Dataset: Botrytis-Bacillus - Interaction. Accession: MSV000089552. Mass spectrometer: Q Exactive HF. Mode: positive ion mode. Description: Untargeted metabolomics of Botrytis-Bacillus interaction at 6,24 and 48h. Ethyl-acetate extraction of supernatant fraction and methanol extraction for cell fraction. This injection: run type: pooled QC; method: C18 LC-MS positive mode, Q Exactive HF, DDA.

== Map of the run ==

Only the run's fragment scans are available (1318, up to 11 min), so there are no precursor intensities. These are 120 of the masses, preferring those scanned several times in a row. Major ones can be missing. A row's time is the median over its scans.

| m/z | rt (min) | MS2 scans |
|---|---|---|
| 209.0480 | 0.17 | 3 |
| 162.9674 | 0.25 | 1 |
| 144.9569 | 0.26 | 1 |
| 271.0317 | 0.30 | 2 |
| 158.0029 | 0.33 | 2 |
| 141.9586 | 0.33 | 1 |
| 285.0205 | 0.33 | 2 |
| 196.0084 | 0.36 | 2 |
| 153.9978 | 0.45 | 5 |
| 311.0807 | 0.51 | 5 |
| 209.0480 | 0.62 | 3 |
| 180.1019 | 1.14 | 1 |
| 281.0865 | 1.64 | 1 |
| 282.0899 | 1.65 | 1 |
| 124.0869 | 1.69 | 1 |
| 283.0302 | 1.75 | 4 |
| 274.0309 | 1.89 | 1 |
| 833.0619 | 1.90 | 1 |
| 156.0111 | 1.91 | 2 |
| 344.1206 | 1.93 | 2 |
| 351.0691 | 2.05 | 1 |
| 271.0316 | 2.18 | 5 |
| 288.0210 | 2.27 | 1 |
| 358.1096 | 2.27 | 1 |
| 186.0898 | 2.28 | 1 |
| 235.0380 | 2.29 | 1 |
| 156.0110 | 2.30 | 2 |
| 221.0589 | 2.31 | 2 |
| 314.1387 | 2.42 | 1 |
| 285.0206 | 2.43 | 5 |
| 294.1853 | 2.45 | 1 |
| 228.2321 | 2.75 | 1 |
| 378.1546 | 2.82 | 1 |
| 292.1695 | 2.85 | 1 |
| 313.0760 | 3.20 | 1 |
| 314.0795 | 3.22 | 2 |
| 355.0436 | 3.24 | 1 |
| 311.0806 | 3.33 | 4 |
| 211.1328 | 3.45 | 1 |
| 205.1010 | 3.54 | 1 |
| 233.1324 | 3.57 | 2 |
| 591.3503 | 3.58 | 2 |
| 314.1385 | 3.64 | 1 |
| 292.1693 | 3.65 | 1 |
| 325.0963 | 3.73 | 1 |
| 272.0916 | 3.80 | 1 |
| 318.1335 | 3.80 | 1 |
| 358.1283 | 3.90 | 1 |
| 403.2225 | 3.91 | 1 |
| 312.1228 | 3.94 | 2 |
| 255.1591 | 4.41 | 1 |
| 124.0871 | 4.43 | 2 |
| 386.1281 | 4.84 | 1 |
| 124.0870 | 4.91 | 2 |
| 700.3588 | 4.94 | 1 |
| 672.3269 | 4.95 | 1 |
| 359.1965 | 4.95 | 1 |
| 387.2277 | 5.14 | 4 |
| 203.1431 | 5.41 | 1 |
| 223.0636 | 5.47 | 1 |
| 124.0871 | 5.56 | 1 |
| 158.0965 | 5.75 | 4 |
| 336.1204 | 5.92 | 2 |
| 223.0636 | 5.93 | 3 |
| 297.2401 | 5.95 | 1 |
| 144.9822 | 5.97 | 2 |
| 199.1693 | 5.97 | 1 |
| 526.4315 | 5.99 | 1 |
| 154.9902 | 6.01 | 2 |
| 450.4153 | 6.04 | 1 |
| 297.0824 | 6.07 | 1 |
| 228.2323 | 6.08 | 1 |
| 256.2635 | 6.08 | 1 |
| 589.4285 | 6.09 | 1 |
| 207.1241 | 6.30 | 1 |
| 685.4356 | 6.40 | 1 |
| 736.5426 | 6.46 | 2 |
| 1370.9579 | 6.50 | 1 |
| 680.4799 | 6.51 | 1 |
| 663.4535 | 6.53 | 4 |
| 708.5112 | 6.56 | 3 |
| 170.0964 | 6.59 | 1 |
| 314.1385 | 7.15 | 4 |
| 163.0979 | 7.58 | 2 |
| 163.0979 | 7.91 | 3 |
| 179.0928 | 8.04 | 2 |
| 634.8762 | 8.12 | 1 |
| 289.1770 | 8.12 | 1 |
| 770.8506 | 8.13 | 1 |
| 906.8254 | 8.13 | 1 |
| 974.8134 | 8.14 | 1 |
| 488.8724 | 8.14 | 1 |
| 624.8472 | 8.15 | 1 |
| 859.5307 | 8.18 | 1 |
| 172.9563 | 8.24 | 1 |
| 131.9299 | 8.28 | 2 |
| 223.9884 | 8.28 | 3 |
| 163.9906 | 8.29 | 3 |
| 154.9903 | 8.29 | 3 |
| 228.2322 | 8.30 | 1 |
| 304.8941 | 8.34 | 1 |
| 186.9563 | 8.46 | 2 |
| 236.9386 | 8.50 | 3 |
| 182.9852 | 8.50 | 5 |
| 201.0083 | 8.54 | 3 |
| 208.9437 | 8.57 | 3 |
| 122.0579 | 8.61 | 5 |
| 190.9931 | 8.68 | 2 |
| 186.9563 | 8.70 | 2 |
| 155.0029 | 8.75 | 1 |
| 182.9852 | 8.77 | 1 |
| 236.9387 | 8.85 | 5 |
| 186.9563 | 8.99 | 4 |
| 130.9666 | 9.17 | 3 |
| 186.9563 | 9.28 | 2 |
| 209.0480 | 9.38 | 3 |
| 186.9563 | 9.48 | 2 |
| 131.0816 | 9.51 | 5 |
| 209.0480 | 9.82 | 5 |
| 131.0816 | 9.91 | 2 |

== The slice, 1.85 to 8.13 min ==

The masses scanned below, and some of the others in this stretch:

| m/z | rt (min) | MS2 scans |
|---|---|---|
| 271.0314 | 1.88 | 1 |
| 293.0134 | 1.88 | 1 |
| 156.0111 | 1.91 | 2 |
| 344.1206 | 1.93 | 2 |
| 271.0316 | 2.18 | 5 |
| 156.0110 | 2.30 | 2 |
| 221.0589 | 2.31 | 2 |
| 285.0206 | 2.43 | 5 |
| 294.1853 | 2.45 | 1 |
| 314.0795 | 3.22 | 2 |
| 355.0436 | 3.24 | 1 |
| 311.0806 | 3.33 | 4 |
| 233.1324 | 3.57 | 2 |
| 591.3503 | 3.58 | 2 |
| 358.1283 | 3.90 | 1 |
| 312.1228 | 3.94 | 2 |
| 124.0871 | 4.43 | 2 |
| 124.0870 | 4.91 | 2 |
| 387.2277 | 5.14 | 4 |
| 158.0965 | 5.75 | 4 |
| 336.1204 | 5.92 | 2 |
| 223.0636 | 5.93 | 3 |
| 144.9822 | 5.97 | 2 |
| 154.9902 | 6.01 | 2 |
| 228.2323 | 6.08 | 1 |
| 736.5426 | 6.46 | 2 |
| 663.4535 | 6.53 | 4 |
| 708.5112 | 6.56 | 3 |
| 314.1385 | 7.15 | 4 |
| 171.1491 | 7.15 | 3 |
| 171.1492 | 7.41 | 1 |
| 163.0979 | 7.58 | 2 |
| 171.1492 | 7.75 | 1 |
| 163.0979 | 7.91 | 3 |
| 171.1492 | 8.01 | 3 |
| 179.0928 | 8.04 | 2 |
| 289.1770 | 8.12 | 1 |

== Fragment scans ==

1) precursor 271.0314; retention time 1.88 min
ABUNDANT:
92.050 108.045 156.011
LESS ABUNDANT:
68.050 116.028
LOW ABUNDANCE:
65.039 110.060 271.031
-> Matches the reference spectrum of sulfamethizole. Formula C9H10N4O2S2, ion [M+H]+, structure Cc1nnc(NS(=O)(=O)c2ccc(N)cc2)s1.
Peak formulas, by exact mass:
- 271.031 C9H11N4O2S2+ precursor
- 156.011 C6H6NO2S+ (*S(=O)(=O)c1ccc(N)cc1)
- 116.028 C3H6N3S+
- 110.060 C6H8NO+
- 108.045 C6H6NO+
- 92.050 C6H6N+ (*c1ccc(N)cc1)
- 68.050 C4H6N+
- 65.039 C5H5+

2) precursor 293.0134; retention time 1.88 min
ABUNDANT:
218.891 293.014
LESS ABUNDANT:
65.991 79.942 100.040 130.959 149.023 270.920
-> Elutes with scan 1, and the two masses fit one molecule, C9H10N4O2S2, as [M+H]+ there and [M+Na]+ here. The ion is then C9H10N4NaO2S2+.

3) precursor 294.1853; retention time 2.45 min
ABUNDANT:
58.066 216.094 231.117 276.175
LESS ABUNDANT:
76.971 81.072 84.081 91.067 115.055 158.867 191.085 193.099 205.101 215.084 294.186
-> [M+H]+ of C20H23NO, probably E-10-Hydroxyamitriptyline, CN(C)CCC=C1c2ccccc2CC(O)c2ccccc21. (p = 0.71).
Ranked candidates for C20H23NO [M+H]+:
- E-10-Hydroxyamitriptyline, CN(C)CCC=C1c2ccccc2CC(O)c2ccccc21: 0.71
- CN(C)CCCC1(O)c2ccccc2C=Cc2ccccc21: 0.05
- something else: 0.24
Peak formulas, by exact mass:
- 294.186 C20H24NO+ precursor
- 276.175 C20H22N+
- 231.117 C18H15+
- 216.094 C17H12+•
- 205.101 C16H13+
- 191.085 C15H11+
- 115.055 C9H7+
- 84.081 C5H10N+
- 58.066 C3H8N+ dimethyliminium

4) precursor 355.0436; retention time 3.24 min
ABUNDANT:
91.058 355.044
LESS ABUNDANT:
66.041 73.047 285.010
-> Likely siloxane background ion. (p = 0.95)

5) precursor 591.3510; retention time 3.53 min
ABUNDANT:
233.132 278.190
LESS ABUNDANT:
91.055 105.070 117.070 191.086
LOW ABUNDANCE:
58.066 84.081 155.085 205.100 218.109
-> By mass alone: 117.070 C9H9+, 105.070 C8H9+, 91.055 C7H7+.

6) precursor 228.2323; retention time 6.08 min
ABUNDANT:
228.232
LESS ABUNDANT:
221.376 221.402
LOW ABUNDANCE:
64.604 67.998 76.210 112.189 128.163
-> Best ion formula, uncertain: C14H30NO+. A better scan would help confirm this.

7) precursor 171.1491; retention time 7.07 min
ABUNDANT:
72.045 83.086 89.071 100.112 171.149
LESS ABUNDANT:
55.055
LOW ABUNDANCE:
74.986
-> Likely formula C9H18N2O ([M+H]+, ion C9H19N2O+). (p = 0.89).
Ranked candidates for C9H18N2O [M+H]+:
- 3-Cyclohexyl-1,1-dimethylurea, CN(C)C(=O)NC1CCCCC1: 0.28
- something else: 0.72
Peak formulas, by exact mass:
- 171.149 C9H19N2O+ precursor
- 100.112 C6H14N+
- 89.071 C3H9N2O+
- 83.086 C6H11+
- 72.045 C3H6NO+
- 55.055 C4H7+

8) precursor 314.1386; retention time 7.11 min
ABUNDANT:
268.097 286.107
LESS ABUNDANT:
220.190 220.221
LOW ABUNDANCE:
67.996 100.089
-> [M+H]+ of C18H19NO4; probably Coumarin 314, CCOC(=O)c1cc2cc3c4c(c2oc1=O)CCCN4CCC3 or a near isomer. (p = 0.89).
Ranked candidates for C18H19NO4 [M+H]+:
- Coumarin 314, CCOC(=O)c1cc2cc3c4c(c2oc1=O)CCCN4CCC3: 0.40
- something else: 0.60
Peak formulas, by exact mass:
- 286.107 C16H16NO4+
- 268.097 C16H14NO3+

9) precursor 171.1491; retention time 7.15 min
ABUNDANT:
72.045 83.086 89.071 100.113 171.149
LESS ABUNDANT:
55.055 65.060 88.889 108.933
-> Likely formula C9H18N2O ([M+H]+, ion C9H19N2O+). (p = 0.89).
Ranked candidates for C9H18N2O [M+H]+:
- 3-Cyclohexyl-1,1-dimethylurea, CN(C)C(=O)NC1CCCCC1: 0.27
- something else: 0.73
Peak formulas, by exact mass:
- 171.149 C9H19N2O+ precursor
- 100.113 C6H14N+
- 89.071 C3H9N2O+
- 83.086 C6H11+
- 72.045 C3H6NO+
- 55.055 C4H7+

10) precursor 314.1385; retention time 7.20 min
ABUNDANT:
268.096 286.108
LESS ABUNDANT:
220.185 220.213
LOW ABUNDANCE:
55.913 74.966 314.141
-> [M+H]+ of C18H19NO4; probably Coumarin 314, CCOC(=O)c1cc2cc3c4c(c2oc1=O)CCCN4CCC3 or a near isomer. (p = 0.89).
Ranked candidates for C18H19NO4 [M+H]+:
- Coumarin 314, CCOC(=O)c1cc2cc3c4c(c2oc1=O)CCCN4CCC3: 0.40
- something else: 0.60
Peak formulas, by exact mass:
- 314.141 C18H20NO4+ precursor
- 286.108 C16H16NO4+
- 268.096 C16H14NO3+

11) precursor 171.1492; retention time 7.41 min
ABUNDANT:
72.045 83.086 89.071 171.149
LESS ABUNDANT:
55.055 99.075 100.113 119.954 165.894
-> Likely formula C9H18N2O ([M+H]+, ion C9H19N2O+). (p = 0.89).
Ranked candidates for C9H18N2O [M+H]+:
- 3-Cyclohexyl-1,1-dimethylurea, CN(C)C(=O)NC1CCCCC1: 0.28
- something else: 0.72
Peak formulas, by exact mass:
- 171.149 C9H19N2O+ precursor
- 100.113 C6H14N+
- 89.071 C3H9N2O+
- 83.086 C6H11+
- 72.045 C3H6NO+
- 55.055 C4H7+

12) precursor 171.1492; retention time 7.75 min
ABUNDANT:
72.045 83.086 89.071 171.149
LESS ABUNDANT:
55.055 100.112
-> Likely formula C9H18N2O ([M+H]+, ion C9H19N2O+). (p = 0.90).
Ranked candidates for C9H18N2O [M+H]+:
- 3-Cyclohexyl-1,1-dimethylurea, CN(C)C(=O)NC1CCCCC1: 0.28
- something else: 0.72
Peak formulas, by exact mass:
- 171.149 C9H19N2O+ precursor
- 100.112 C6H14N+
- 89.071 C3H9N2O+
- 83.086 C6H11+
- 72.045 C3H6NO+
- 55.055 C4H7+

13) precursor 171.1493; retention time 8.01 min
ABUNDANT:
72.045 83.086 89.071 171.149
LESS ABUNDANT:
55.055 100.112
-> Likely formula C9H18N2O ([M+H]+, ion C9H19N2O+). (p = 0.90).
Ranked candidates for C9H18N2O [M+H]+:
- 3-Cyclohexyl-1,1-dimethylurea, CN(C)C(=O)NC1CCCCC1: 0.28
- something else: 0.72
Peak formulas, by exact mass:
- 171.149 C9H19N2O+ precursor
- 100.112 C6H14N+
- 89.071 C3H9N2O+
- 83.086 C6H11+
- 72.045 C3H6NO+
- 55.055 C4H7+

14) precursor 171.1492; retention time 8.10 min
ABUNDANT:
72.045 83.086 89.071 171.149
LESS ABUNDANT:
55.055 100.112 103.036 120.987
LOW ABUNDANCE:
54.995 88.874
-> Likely formula C9H18N2O ([M+H]+, ion C9H19N2O+). (p = 0.89).
Ranked candidates for C9H18N2O [M+H]+:
- 3-Cyclohexyl-1,1-dimethylurea, CN(C)C(=O)NC1CCCCC1: 0.28
- something else: 0.72
Peak formulas, by exact mass:
- 171.149 C9H19N2O+ precursor
- 100.112 C6H14N+
- 89.071 C3H9N2O+
- 83.086 C6H11+
- 72.045 C3H6NO+
- 55.055 C4H7+

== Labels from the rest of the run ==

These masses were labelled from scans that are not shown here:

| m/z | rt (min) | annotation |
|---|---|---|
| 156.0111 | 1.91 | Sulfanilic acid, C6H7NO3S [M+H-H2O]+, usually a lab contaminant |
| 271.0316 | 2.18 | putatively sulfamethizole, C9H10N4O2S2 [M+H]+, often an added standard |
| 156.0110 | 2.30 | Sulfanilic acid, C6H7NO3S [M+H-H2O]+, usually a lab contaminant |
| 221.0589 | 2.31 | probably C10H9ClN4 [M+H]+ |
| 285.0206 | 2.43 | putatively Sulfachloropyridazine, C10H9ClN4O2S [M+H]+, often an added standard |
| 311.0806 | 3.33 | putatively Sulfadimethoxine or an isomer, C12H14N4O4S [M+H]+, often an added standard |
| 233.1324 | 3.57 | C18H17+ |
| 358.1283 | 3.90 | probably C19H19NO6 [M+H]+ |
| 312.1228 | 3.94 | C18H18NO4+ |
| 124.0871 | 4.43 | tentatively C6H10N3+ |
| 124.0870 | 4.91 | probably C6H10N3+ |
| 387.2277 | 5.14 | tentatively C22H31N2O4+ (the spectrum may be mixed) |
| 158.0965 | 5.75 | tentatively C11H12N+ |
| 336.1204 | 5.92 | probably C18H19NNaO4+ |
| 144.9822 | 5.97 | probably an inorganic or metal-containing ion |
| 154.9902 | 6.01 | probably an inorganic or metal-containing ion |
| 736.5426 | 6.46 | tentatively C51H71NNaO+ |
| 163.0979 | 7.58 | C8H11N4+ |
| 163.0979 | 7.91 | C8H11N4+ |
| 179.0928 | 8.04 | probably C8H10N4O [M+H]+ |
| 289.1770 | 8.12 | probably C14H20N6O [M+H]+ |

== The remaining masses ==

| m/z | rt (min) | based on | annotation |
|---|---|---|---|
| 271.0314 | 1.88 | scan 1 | putatively sulfamethizole, C9H10N4O2S2 [M+H]+, often an added standard |
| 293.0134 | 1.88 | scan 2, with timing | probably [M+Na]+ of the molecule that gives 271.0314 (putatively sulfamethizole), often an added standard |
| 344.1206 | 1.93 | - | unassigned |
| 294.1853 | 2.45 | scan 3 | likely E-10-Hydroxyamitriptyline, C20H23NO [M+H]+ |
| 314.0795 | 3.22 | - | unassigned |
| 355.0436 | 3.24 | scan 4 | probably a siloxane background ion |
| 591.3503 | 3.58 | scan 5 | unassigned |
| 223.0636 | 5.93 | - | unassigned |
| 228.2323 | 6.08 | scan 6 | tentatively C14H30NO+ |
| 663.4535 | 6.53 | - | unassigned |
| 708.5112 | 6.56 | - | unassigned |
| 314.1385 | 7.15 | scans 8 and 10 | likely Coumarin 314 or an isomer, C18H19NO4 [M+H]+, usually a lab contaminant |
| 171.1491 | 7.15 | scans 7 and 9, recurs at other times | probably C9H18N2O [M+H]+ (perhaps background, or a peak's tail) |
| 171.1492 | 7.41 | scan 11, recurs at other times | probably C9H18N2O [M+H]+ (perhaps background, or a peak's tail) |
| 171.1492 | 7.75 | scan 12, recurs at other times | probably C9H18N2O [M+H]+ (perhaps background, or a peak's tail) |
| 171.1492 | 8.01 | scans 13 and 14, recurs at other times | probably C9H18N2O [M+H]+ (perhaps background, or a peak's tail) |

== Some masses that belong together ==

- At 1.88 min, 2 masses probably come from one molecule, putatively sulfamethizole (C9H10N4O2S2), often an added standard: 271.0314 [M+H]+ and 293.0134 [M+Na]+.